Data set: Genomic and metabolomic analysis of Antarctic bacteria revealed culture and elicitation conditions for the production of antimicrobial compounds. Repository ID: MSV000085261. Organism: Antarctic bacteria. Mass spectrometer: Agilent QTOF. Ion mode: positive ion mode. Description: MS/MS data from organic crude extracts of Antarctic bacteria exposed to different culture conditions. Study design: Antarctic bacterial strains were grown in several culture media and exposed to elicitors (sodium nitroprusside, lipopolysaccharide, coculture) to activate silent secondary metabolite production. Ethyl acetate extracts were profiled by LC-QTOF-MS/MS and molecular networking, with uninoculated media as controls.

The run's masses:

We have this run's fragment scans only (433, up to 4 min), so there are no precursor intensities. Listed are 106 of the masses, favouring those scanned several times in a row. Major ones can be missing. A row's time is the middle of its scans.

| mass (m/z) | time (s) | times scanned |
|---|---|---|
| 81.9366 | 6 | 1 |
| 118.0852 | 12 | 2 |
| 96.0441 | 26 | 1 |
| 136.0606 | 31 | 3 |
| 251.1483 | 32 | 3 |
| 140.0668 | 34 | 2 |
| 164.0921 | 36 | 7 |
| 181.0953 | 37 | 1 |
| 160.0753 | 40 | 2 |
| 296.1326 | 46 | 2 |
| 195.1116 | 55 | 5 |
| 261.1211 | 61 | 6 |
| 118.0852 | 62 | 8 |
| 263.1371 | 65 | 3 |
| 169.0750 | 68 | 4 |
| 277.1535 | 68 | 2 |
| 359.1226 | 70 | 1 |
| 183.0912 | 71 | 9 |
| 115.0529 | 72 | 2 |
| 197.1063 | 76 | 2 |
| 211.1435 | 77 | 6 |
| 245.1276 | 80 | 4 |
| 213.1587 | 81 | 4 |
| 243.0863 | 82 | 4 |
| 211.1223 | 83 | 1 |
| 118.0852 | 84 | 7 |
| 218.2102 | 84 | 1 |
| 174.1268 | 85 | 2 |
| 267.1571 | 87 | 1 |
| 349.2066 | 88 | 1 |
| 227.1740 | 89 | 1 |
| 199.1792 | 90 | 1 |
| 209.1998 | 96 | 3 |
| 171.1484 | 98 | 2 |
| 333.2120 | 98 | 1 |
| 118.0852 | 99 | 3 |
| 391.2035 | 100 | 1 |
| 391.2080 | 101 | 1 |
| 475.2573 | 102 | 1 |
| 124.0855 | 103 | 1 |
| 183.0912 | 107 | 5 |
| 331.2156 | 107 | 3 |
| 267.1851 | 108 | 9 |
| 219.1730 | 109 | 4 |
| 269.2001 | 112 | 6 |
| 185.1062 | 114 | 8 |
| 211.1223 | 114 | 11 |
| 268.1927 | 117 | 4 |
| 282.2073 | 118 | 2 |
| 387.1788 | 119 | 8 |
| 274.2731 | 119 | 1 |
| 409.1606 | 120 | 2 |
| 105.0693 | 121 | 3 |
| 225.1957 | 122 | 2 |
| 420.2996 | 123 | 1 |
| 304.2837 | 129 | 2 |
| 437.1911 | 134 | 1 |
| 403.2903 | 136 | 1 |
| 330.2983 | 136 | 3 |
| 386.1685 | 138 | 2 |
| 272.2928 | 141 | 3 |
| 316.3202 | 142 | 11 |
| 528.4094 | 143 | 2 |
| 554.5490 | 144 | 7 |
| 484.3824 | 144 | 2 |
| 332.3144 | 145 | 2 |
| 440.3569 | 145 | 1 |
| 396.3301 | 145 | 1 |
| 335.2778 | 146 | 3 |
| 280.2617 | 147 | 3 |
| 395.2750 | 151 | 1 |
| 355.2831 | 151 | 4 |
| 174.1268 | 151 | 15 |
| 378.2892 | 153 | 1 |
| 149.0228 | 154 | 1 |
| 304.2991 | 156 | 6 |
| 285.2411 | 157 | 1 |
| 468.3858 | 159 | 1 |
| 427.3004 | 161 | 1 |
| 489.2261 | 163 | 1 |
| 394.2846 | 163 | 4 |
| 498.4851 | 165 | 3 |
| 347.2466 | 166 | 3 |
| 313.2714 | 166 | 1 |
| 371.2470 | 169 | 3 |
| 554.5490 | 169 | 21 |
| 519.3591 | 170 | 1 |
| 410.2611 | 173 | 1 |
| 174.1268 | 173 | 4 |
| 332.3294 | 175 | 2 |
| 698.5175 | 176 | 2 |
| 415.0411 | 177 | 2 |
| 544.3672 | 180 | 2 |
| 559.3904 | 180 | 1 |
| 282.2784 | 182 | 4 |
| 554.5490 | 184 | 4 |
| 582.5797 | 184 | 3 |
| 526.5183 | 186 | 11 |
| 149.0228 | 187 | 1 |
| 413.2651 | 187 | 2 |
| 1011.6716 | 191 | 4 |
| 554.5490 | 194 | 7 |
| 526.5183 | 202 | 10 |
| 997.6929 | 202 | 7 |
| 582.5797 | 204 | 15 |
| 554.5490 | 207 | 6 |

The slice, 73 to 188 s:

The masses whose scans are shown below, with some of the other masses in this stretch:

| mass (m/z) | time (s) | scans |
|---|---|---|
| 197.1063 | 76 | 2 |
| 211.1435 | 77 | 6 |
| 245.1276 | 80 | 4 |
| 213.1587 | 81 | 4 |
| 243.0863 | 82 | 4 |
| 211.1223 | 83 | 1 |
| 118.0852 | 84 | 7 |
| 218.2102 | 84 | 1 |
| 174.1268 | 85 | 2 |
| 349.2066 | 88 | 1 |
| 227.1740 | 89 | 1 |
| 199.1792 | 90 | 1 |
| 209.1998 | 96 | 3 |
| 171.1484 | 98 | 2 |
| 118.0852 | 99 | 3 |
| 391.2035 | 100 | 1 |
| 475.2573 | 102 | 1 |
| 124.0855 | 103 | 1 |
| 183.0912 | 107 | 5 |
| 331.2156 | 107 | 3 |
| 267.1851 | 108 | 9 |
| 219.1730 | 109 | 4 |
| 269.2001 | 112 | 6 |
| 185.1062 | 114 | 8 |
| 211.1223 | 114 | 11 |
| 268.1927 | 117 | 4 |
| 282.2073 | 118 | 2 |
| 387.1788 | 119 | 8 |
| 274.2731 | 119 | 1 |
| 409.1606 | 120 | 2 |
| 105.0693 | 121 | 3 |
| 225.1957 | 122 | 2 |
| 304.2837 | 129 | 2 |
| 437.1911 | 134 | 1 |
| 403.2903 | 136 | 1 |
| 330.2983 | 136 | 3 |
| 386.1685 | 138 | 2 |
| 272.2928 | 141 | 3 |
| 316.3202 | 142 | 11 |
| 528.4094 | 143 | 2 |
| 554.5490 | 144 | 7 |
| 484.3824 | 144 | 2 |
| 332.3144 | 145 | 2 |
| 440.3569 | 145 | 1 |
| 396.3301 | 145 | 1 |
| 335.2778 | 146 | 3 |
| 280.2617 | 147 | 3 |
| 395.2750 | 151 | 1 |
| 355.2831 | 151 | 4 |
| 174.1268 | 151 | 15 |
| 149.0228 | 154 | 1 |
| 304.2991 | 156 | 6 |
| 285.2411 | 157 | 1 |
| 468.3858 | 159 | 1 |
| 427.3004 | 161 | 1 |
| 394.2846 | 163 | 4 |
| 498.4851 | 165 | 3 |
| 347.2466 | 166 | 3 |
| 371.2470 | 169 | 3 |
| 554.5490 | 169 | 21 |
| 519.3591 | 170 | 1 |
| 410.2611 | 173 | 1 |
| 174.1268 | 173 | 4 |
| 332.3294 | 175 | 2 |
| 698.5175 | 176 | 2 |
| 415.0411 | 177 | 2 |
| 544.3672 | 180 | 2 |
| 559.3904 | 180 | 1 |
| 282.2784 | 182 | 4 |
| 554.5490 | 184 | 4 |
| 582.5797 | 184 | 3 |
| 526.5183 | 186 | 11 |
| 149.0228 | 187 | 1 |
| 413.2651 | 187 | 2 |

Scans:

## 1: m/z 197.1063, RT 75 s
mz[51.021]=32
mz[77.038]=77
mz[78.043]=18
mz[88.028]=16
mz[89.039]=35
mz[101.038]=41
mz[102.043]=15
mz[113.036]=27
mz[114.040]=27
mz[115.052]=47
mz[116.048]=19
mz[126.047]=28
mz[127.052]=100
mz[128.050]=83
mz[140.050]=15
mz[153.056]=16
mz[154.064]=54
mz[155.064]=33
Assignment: C13H13N2+; most likely C13H12N2 as [M+H]+. No structure assigned.
Fragment ions: 51.021 C4H3+ (C9H10N2 lost); 77.038 C6H5+ (C7H8N2 lost); 89.039 C7H5+ (C6H8N2 lost); 101.038 C8H5+ (C5H8N2 lost); 116.048 C8H6N+ (C5H7N lost); 127.052 C10H7+ (C3H6N2 lost); 128.050 C9H6N+ (C4H7N lost); 140.050 C10H6N+ (C3H7N lost); 154.064 C11H8N+ (C2H5N lost)

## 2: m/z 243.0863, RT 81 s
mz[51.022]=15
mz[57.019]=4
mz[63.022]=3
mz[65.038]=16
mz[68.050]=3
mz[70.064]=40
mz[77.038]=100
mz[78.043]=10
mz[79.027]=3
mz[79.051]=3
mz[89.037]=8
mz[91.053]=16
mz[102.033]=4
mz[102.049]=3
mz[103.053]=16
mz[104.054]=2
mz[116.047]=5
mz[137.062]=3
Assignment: Formula C12H10N4O2, ion [M+H]+. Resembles lumichrome (Cc1cc2nc3[nH]c(=O)[nH]c(=O)c3nc2cc1C) but not peak for peak; possibly an isomer.
Fragment ions: 51.022 C4H3+ (C8H8N4O2 lost); 63.022 C5H3+ (C7H8N4O2 lost); 65.038 C5H5+ (C7H6N4O2 lost); 77.038 C6H5+ (C6H6N4O2 lost); 89.037 C7H5+ (C5H6N4O2 lost); 91.053 C7H7+ (C5H4N4O2 lost); 102.033 C7H4N+ (C5H7N3O2 lost); 103.053 C8H7+ (C4H4N4O2 lost); 116.047 C8H6N+ (C4H5N3O2 lost)

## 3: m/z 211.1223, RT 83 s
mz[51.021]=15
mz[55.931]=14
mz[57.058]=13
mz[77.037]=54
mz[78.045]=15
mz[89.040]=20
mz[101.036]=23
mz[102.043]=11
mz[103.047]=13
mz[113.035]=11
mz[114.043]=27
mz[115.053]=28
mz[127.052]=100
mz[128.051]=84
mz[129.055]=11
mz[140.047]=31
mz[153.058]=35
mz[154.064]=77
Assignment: C14H15N2+; most likely C14H14N2 as [M+H]+. No structure assigned.
Structure candidates for C14H14N2 [M+H]+, most likely first: 1-propyl-9H-pyrido[3,4-b]indole, CCCc1nccc2c1[nH]c1ccccc12 0.41; other 0.59
Fragment ions: 77.037 C6H5+ (C8H10N2 lost); 89.040 C7H5+ (C7H10N2 lost); 115.053 C9H7+ (C5H8N2 lost); 127.052 C10H7+ (C4H8N2 lost); 128.051 C9H6N+ (C5H9N lost); 154.064 C11H8N+ (C3H7N lost)

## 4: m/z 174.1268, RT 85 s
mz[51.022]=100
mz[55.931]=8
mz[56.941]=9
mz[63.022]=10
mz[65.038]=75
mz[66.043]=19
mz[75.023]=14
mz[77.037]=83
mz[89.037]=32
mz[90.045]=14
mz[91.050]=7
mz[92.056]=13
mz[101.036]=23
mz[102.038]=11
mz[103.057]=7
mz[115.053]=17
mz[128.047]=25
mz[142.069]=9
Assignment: The ion is C12H16N+.
Fragment ions: 51.022 C4H3+ (C8H13N lost); 63.022 C5H3+ (C7H13N lost); 65.038 C5H5+ (C7H11N lost); 77.037 C6H5+ (C6H11N lost); 89.037 C7H5+ (C5H11N lost); 115.053 C9H7+ (C3H9N lost)

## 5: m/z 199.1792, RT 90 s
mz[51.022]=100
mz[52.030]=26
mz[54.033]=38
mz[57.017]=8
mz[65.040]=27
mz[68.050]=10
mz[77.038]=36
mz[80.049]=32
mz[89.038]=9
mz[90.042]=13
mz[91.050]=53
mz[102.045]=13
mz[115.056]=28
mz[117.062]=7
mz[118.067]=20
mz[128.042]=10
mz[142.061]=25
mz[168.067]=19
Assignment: Fragments with one fitting formula: 68.050 C4H6N+, 54.033 C3H4N+. No formula scored well. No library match.

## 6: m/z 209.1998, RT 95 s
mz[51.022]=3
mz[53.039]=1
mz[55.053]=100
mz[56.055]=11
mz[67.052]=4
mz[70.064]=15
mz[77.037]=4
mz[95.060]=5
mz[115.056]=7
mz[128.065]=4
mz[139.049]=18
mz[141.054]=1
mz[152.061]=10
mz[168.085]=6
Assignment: The ion is C13H25N2+.
Fragment ions: 55.053 C4H7+ (C9H18N2 lost); 67.052 C5H7+ (C8H18N2 lost); 70.064 C4H8N+ (C9H17N lost); 95.060 C5H7N2+ (C8H18 lost)

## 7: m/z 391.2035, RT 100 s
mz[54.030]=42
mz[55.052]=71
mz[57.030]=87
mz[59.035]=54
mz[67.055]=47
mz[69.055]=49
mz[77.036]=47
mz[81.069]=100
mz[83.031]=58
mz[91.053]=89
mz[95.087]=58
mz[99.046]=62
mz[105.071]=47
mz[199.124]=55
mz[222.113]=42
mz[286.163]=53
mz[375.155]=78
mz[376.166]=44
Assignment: Fragments with one fitting formula: 67.055 C5H7+. No formula scored well. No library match.

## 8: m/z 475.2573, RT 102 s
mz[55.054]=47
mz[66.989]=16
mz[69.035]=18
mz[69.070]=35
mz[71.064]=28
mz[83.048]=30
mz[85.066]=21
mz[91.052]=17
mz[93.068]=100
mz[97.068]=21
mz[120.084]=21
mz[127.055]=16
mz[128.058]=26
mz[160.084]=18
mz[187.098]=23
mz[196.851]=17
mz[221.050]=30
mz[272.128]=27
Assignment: Fragments with one fitting formula: 85.066 C5H9O+, 69.070 C5H9+, 69.035 C4H5O+, 55.054 C4H7+. No formula scored well. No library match.

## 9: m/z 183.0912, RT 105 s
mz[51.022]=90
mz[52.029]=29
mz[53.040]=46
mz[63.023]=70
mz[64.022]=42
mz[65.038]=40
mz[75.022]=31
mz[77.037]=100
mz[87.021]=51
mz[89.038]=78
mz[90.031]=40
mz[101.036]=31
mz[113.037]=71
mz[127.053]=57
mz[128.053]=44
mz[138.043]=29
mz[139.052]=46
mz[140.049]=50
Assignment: C12H11N2+; most likely C12H10N2 as [M+H]+. No structure assigned.
Structure candidates for C12H10N2 [M+H]+, most likely first: 5,10-dihydrophenazine, c1ccc2c(c1)Nc1ccccc1N2 0.07; 9H-carbazol-3-amine, Nc1ccc2[nH]c3ccccc3c2c1 0.05; other 0.88
Fragment ions: 51.022 C4H3+ (C8H8N2 lost); 53.040 C4H5+ (C8H6N2 lost); 63.023 C5H3+ (C7H8N2 lost); 65.038 C5H5+ (C7H6N2 lost); 77.037 C6H5+ (C6H6N2 lost); 89.038 C7H5+ (C5H6N2 lost); 127.053 C10H7+ (C2H4N2 lost); 140.049 C10H6N+ (C2H5N lost)

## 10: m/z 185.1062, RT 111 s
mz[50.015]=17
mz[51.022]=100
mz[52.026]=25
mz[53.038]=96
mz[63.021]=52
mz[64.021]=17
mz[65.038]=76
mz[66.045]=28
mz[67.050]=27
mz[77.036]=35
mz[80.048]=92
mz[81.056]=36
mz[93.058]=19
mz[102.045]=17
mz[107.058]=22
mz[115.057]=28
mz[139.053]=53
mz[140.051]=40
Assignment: C12H13N2+; most likely C12H12N2 as [M+H]+. No structure assigned.
Fragment ions: 51.022 C4H3+ (C8H10N2 lost); 53.038 C4H5+ (C8H8N2 lost); 65.038 C5H5+ (C7H8N2 lost); 80.048 C5H6N+ (C7H7N lost); 139.053 C11H7+ (CH6N2 lost); 140.051 C10H6N+ (C2H7N lost)

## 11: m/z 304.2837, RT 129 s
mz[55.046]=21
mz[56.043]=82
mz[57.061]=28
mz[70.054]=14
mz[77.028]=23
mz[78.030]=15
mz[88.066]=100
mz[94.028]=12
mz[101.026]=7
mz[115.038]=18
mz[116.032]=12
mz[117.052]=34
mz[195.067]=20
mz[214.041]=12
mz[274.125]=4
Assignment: Best ion formula, uncertain: C17H38NO3+. Another ion of the same compound would help confirm this. Much of the strong signal is not assigned to this ion.

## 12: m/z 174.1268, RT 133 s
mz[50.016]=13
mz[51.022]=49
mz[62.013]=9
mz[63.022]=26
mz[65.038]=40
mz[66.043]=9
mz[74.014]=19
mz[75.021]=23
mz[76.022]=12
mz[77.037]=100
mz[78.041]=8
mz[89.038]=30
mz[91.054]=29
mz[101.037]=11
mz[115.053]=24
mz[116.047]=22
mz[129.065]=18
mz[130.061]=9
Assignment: The ion is C12H16N+.
Fragment ions: 51.022 C4H3+ (C8H13N lost); 63.022 C5H3+ (C7H13N lost); 65.038 C5H5+ (C7H11N lost); 77.037 C6H5+ (C6H11N lost); 89.038 C7H5+ (C5H11N lost); 91.054 C7H7+ (C5H9N lost); 101.037 C8H5+ (C4H11N lost); 115.053 C9H7+ (C3H9N lost)

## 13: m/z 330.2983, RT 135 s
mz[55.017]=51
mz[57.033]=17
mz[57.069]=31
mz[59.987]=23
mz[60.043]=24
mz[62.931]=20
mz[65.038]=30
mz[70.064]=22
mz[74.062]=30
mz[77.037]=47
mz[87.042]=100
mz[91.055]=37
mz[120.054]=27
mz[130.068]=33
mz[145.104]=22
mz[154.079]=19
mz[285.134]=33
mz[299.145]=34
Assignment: Best ion formula, uncertain: C19H40NO3+. A better scan would help confirm this. Much of the strong signal is not assigned to this ion.

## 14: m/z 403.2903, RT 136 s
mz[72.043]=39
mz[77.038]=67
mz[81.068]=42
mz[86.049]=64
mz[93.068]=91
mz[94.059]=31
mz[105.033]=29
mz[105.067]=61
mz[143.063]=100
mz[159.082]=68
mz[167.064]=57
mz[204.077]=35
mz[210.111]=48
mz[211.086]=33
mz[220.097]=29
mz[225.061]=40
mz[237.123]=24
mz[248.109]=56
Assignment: Fragments with one fitting formula: 72.043 C3H6NO+. No formula scored well. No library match.

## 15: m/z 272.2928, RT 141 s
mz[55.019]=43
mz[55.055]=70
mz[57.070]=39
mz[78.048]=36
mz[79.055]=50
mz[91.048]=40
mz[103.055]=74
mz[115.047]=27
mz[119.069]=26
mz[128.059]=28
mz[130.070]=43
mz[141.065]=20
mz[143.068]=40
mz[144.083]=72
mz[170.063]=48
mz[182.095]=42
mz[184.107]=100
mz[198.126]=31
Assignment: Best ion formula, uncertain: C17H38NO+. A better scan would help confirm this. Much of the strong signal is not assigned to this ion.

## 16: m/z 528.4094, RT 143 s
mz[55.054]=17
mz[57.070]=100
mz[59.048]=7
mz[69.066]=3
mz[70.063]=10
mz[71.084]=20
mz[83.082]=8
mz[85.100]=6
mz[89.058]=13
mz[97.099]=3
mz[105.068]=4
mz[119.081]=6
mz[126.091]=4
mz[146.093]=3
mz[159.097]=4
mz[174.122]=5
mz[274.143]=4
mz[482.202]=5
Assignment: [M+NH4]+ of C26H54O9; a weak lead is CCCCCCCCCCOCCOCCOCCOCCOCCOCCOCCOCCO or something close to it. Likely class: Organooxygen compounds.
Fragment ions: 55.054 C4H7+; 57.070 C4H9+; 59.048 C3H7O+; 71.084 C5H11+; 85.100 C6H13+; 89.058 C4H9O2+; 105.068 C8H9+

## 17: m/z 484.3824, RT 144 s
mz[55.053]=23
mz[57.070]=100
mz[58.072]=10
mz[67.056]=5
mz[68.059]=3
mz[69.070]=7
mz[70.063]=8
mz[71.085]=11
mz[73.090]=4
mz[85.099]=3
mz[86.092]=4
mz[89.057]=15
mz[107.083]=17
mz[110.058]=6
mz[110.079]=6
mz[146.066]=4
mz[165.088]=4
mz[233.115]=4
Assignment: [M+NH4]+ of C24H50O8; a weak lead is CCCCCCCCCCOCCOCCOCCOCCOCCOCCOCCO or something close to it. Likely class: Organooxygen compounds. A better scan would help confirm this.
Fragment ions: 55.053 C4H7+; 57.070 C4H9+; 69.070 C5H9+; 71.085 C5H11+

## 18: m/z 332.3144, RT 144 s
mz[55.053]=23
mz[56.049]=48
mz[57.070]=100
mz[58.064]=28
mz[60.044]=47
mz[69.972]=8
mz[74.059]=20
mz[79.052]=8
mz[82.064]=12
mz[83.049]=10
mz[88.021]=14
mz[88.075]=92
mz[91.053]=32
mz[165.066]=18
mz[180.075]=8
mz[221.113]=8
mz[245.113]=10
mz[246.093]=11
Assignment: The ion is C19H42NO3+.
Structure candidates for C19H41NO3 [M+H]+, most likely first: CCCCCCCCCCCCCCC[N+]([O-])(CCO)CCO (in silico) 0.13; 2-[3-dodecoxypropyl(2-hydroxyethyl)amino]ethanol, CCCCCCCCCCCCOCCCN(CCO)CCO 0.04; CCCCCCCCCCCCCCOCN(CCO)CCO (in silico) 0.03; other 0.80
Fragment ions: 55.053 C4H7+; 56.049 C3H6N+; 57.070 C4H9+; 58.064 C3H8N+; 60.044 C2H6NO+; 74.059 C3H8NO+; 82.064 C5H8N+; 83.049 C5H7O+; 88.075 C4H10NO+; 91.053 C7H7+

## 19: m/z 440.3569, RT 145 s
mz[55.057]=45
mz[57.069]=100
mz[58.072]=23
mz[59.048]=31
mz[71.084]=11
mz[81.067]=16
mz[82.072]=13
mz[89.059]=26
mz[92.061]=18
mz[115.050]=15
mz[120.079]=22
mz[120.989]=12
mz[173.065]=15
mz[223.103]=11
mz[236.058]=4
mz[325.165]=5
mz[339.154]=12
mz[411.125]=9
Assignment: [M+NH4]+ of C22H46O7; a weak lead is CCCCCCCCCCOCCOCCOCCOCCOCCOCCO or something close to it. A better scan would help confirm this.
Fragment ions: 57.069 C4H9+; 59.048 C3H7O+; 71.084 C5H11+; 89.059 C4H9O2+

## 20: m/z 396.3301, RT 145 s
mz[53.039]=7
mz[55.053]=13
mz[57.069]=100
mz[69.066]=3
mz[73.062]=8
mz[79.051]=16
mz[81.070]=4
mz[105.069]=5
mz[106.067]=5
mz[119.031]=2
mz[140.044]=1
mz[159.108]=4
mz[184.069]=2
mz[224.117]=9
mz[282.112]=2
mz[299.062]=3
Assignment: C20H46NO6+; most likely C20H42O6 as [M+NH4]+. No structure assigned. A better scan would help confirm this.
Structure candidates for C20H42O6 [M+NH4]+, most likely first: 2-[2-[2-[2-(2-decoxyethoxy)ethoxy]ethoxy]ethoxy]ethanol, CCCCCCCCCCOCCOCCOCCOCCOCCO 0.27; CCCCCCC(C)CCOCCOCCOCCOCCOCCO 0.04; other 0.69
Fragment ions: 53.039 C4H5+; 55.053 C4H7+; 57.069 C4H9+; 81.070 C6H9+; 105.069 C8H9+

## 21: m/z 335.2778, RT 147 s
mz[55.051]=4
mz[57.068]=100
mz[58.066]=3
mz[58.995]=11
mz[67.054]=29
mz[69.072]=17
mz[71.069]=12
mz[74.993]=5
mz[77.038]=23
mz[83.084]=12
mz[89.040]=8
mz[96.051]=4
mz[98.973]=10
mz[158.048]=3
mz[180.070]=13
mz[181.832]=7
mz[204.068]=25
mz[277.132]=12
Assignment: C18H39O5+; most likely C18H38O5 as [M+H]+. No structure assigned. Likely class: Organooxygen compounds. A better scan would help confirm this.
Structure candidates for C18H38O5 [M+H]+, most likely first: 2-[2-[2-(2-decoxyethoxy)ethoxy]ethoxy]ethanol, CCCCCCCCCCOCCOCCOCCOCCO 0.42; 2-[2-[2-[2-(3-methylnonoxy)ethoxy]ethoxy]ethoxy]ethanol, CCCCCCC(C)CCOCCOCCOCCOCCO 0.05; other 0.53
Fragment ions: 57.068 C4H9+; 67.054 C5H7+; 77.038 C6H5+; 83.084 C6H11+

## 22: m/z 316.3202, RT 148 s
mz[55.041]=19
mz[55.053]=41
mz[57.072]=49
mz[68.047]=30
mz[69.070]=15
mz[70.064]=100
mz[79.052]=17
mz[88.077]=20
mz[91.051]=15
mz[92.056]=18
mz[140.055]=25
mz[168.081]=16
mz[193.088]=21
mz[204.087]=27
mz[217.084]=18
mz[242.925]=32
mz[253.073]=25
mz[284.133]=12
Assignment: Best ion formula, uncertain: C19H42NO2+. Much of the strong signal is not assigned to this ion.

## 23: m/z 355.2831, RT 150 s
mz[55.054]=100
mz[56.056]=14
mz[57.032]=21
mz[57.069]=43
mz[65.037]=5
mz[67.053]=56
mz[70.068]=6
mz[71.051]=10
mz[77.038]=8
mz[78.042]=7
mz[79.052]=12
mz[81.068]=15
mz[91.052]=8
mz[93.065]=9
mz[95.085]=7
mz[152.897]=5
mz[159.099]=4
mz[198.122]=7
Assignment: The ion is C21H39O4+.
Fragment ions: 55.054 C4H7+; 57.032 C3H5O+; 57.069 C4H9+; 65.037 C5H5+; 67.053 C5H7+; 77.038 C6H5+; 95.085 C7H11+

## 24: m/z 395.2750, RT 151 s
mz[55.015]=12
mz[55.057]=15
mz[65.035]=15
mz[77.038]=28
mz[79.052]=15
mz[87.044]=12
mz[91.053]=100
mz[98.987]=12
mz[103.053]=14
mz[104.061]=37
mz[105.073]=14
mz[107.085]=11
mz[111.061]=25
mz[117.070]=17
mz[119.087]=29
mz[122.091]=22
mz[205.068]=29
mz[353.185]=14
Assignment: Best ion formula, uncertain: C23H39O5+. A better scan would help confirm this.
Structure candidates for C23H38O5 [M+H]+, most likely first: Gemeprost, CCCCC(C)(C)C(O)C=CC1C(O)CC(=O)C1CCCCC=CC(=O)OC 0.26; other 0.74
Fragment ions: 77.038 C6H5+; 87.044 C4H7O2+; 91.053 C7H7+; 103.053 C8H7+; 107.085 C8H11+; 117.070 C9H9+; 119.087 C9H11+

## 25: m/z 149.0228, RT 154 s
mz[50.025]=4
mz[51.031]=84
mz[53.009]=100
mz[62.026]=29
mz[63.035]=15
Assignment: Best ion formula, uncertain: C8H5O3+. A better scan would help confirm this. Much of the strong signal is not assigned to this ion.

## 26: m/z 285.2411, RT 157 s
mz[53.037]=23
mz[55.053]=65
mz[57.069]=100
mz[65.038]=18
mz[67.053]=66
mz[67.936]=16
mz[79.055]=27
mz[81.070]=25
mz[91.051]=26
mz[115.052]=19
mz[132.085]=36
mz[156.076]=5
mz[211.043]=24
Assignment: Best ion formula, uncertain: C17H33O3+.
Fragment ions: 53.037 C4H5+; 55.053 C4H7+; 57.069 C4H9+; 65.038 C5H5+; 67.053 C5H7+; 79.055 C6H7+; 81.070 C6H9+

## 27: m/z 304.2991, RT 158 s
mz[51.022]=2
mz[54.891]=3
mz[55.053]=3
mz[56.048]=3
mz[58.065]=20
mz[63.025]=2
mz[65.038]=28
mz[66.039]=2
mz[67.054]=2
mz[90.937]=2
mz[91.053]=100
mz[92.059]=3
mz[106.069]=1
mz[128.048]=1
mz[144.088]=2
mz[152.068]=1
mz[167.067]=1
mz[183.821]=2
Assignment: Likely Benzododecinium, CCCCCCCCCCCC[N+](C)(C)Cc1ccccc1 or a close isomer (C21H38N, [M]+).
Fragment ions: 58.065 C3H8N+; 65.038 C5H5+; 91.053 C7H7+

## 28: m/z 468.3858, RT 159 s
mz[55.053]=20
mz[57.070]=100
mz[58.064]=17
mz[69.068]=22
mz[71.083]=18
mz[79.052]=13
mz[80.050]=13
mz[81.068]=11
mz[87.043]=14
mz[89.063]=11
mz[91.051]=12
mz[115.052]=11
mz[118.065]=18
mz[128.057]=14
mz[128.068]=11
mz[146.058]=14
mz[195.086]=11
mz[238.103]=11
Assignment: Likely Hexaethylene glycol monododecyl ether, CCCCCCCCCCCCOCCOCCOCCOCCOCCOCCO or a close isomer (C24H50O7, [M+NH4]+).
Fragment ions: 55.053 C4H7+; 57.070 C4H9+; 87.043 C4H7O2+; 195.086 C7H15O6+

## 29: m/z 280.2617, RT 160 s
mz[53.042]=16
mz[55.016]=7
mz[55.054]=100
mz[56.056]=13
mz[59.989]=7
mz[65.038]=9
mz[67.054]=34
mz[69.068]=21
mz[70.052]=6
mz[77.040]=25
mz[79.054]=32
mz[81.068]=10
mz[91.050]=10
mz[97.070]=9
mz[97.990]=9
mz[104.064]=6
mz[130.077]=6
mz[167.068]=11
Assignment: The ion is C18H34NO+.
Fragment ions: 55.016 C3H3O+; 55.054 C4H7+; 65.038 C5H5+; 67.054 C5H7+; 77.040 C6H5+; 79.054 C6H7+; 81.068 C6H9+ (C12H25NO lost)

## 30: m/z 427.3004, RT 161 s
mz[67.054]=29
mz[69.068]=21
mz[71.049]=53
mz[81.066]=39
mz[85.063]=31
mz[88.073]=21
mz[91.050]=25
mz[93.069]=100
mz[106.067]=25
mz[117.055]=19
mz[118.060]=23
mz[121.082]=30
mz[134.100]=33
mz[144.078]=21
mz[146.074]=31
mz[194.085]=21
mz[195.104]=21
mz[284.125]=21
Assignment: Fragments with one fitting formula: 69.068 C5H9+. No formula scored well. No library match.

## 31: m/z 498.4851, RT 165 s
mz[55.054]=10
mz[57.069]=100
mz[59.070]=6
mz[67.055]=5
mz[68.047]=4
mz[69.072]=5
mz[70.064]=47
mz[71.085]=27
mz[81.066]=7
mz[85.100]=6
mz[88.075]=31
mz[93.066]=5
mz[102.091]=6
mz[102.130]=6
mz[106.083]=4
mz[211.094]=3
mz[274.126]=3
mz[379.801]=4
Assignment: The ion is C31H64NO3+.
Fragment ions: 55.054 C4H7+; 57.069 C4H9+; 67.055 C5H7+; 71.085 C5H11+; 85.100 C6H13+

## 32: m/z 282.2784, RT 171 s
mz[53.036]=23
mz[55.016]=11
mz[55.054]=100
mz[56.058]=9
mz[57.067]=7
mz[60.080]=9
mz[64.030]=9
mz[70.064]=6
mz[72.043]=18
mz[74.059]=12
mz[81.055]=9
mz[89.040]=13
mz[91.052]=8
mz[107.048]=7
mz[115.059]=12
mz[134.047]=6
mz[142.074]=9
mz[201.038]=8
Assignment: The ion is C18H36NO+. Possibly formed in the source.
Fragment ions: 55.016 C3H3O+; 55.054 C4H7+; 60.080 C3H10N+; 70.064 C4H8N+; 72.043 C3H6NO+; 74.059 C3H8NO+

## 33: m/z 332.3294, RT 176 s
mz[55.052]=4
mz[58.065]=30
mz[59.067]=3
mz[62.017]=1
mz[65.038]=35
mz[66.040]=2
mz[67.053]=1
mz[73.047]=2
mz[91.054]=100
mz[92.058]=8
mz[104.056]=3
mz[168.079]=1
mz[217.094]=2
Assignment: Benzyl-dimethyl-tetradecylammonium, CCCCCCCCCCCCCC[N+](C)(C)Cc1ccccc1 or a close isomer (C23H42N, [M]+).
Fragment ions: 58.065 C3H8N+; 65.038 C5H5+; 91.054 C7H7+

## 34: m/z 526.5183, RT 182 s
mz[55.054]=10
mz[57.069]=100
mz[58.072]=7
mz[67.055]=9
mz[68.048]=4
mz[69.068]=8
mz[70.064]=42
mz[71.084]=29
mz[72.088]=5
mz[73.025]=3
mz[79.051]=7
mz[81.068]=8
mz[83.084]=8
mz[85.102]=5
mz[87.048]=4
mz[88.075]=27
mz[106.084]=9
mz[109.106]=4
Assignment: The ion is C33H68NO3+.
Fragment ions: 55.054 C4H7+; 57.069 C4H9+; 67.055 C5H7+; 71.084 C5H11+; 83.084 C6H11+; 85.102 C6H13+

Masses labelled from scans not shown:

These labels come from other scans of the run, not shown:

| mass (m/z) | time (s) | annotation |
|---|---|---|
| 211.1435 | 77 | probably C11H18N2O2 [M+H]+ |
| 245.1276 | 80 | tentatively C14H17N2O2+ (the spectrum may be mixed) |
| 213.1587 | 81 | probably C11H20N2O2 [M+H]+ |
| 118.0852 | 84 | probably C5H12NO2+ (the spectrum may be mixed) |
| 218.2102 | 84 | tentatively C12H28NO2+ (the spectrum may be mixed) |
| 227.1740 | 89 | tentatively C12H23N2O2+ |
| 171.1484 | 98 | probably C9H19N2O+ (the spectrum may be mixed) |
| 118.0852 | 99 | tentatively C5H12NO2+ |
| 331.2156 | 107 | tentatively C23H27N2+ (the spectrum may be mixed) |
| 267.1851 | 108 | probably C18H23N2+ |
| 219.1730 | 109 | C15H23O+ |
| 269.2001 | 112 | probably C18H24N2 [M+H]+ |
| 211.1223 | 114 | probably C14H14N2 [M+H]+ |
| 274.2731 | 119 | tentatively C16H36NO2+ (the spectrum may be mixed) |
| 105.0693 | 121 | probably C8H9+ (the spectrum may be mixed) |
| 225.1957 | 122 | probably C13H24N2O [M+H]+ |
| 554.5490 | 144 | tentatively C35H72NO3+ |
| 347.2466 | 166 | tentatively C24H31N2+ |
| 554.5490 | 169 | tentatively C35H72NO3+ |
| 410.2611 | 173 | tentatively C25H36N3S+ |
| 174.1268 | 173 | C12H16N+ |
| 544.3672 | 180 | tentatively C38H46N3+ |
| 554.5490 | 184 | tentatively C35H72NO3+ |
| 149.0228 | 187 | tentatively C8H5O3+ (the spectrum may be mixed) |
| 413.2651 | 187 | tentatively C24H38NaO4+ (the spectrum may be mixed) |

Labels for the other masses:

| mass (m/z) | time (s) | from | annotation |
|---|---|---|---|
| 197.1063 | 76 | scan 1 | probably C13H12N2 [M+H]+ |
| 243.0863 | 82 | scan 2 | tentatively lumichrome or an isomer, C12H10N4O2 [M+H]+ |
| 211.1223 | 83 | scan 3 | probably C14H14N2 [M+H]+ |
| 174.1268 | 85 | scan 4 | C12H16N+ |
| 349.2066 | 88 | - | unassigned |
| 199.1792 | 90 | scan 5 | unassigned |
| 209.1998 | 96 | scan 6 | C13H25N2+ |
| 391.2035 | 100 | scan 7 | unassigned |
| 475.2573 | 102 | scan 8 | unassigned |
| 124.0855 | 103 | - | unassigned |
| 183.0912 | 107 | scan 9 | probably C12H10N2 [M+H]+ |
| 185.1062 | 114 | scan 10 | probably C12H12N2 [M+H]+ |
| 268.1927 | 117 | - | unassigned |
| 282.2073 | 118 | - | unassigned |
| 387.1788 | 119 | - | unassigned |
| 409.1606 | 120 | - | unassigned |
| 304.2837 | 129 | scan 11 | tentatively C17H38NO3+ (the spectrum may be mixed) |
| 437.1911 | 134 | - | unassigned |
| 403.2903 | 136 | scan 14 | unassigned |
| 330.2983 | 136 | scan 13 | tentatively C19H40NO3+ (the spectrum may be mixed) |
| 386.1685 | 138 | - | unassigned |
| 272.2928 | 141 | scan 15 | tentatively C17H38NO+ (the spectrum may be mixed) |
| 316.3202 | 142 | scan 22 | tentatively C19H42NO2+ (the spectrum may be mixed) |
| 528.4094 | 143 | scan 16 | tentatively CCCCCCCCCCOCCOCCOCCOCCOCCOCCOCCOCCO or an isomer, C26H54O9 [M+NH4]+, usually a lab contaminant |
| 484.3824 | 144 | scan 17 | tentatively CCCCCCCCCCOCCOCCOCCOCCOCCOCCOCCO or an isomer, C24H50O8 [M+NH4]+, usually a lab contaminant |
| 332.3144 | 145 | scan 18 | C19H42NO3+ |
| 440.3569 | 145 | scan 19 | tentatively CCCCCCCCCCOCCOCCOCCOCCOCCOCCO or an isomer, C22H46O7 [M+NH4]+, usually a lab contaminant |
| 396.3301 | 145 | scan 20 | probably C20H42O6 [M+NH4]+ |
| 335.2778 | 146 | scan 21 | probably C18H38O5 [M+H]+ |
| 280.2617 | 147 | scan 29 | C18H34NO+ |
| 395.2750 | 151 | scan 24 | tentatively C23H39O5+ |
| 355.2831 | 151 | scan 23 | C21H39O4+ |
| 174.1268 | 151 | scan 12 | C12H16N+ |
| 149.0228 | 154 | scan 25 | tentatively C8H5O3+ (the spectrum may be mixed) |
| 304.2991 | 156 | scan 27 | likely Benzododecinium or an isomer, C21H38N [M]+, usually a lab contaminant |
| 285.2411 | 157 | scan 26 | tentatively C17H33O3+ |
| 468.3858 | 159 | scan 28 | likely Hexaethylene glycol monododecyl ether or an isomer, C24H50O7 [M+NH4]+, usually a lab contaminant |
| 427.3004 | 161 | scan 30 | unassigned |
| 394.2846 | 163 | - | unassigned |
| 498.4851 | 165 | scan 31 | C31H64NO3+ |
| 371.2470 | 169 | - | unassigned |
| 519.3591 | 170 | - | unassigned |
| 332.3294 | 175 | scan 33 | Benzyl-dimethyl-tetradecylammonium or an isomer, C23H42N [M]+, usually a lab contaminant |
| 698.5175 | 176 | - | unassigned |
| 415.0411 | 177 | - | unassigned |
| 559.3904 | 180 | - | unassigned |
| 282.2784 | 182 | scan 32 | C18H36NO+ |
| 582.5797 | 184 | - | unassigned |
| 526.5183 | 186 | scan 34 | C33H68NO3+ |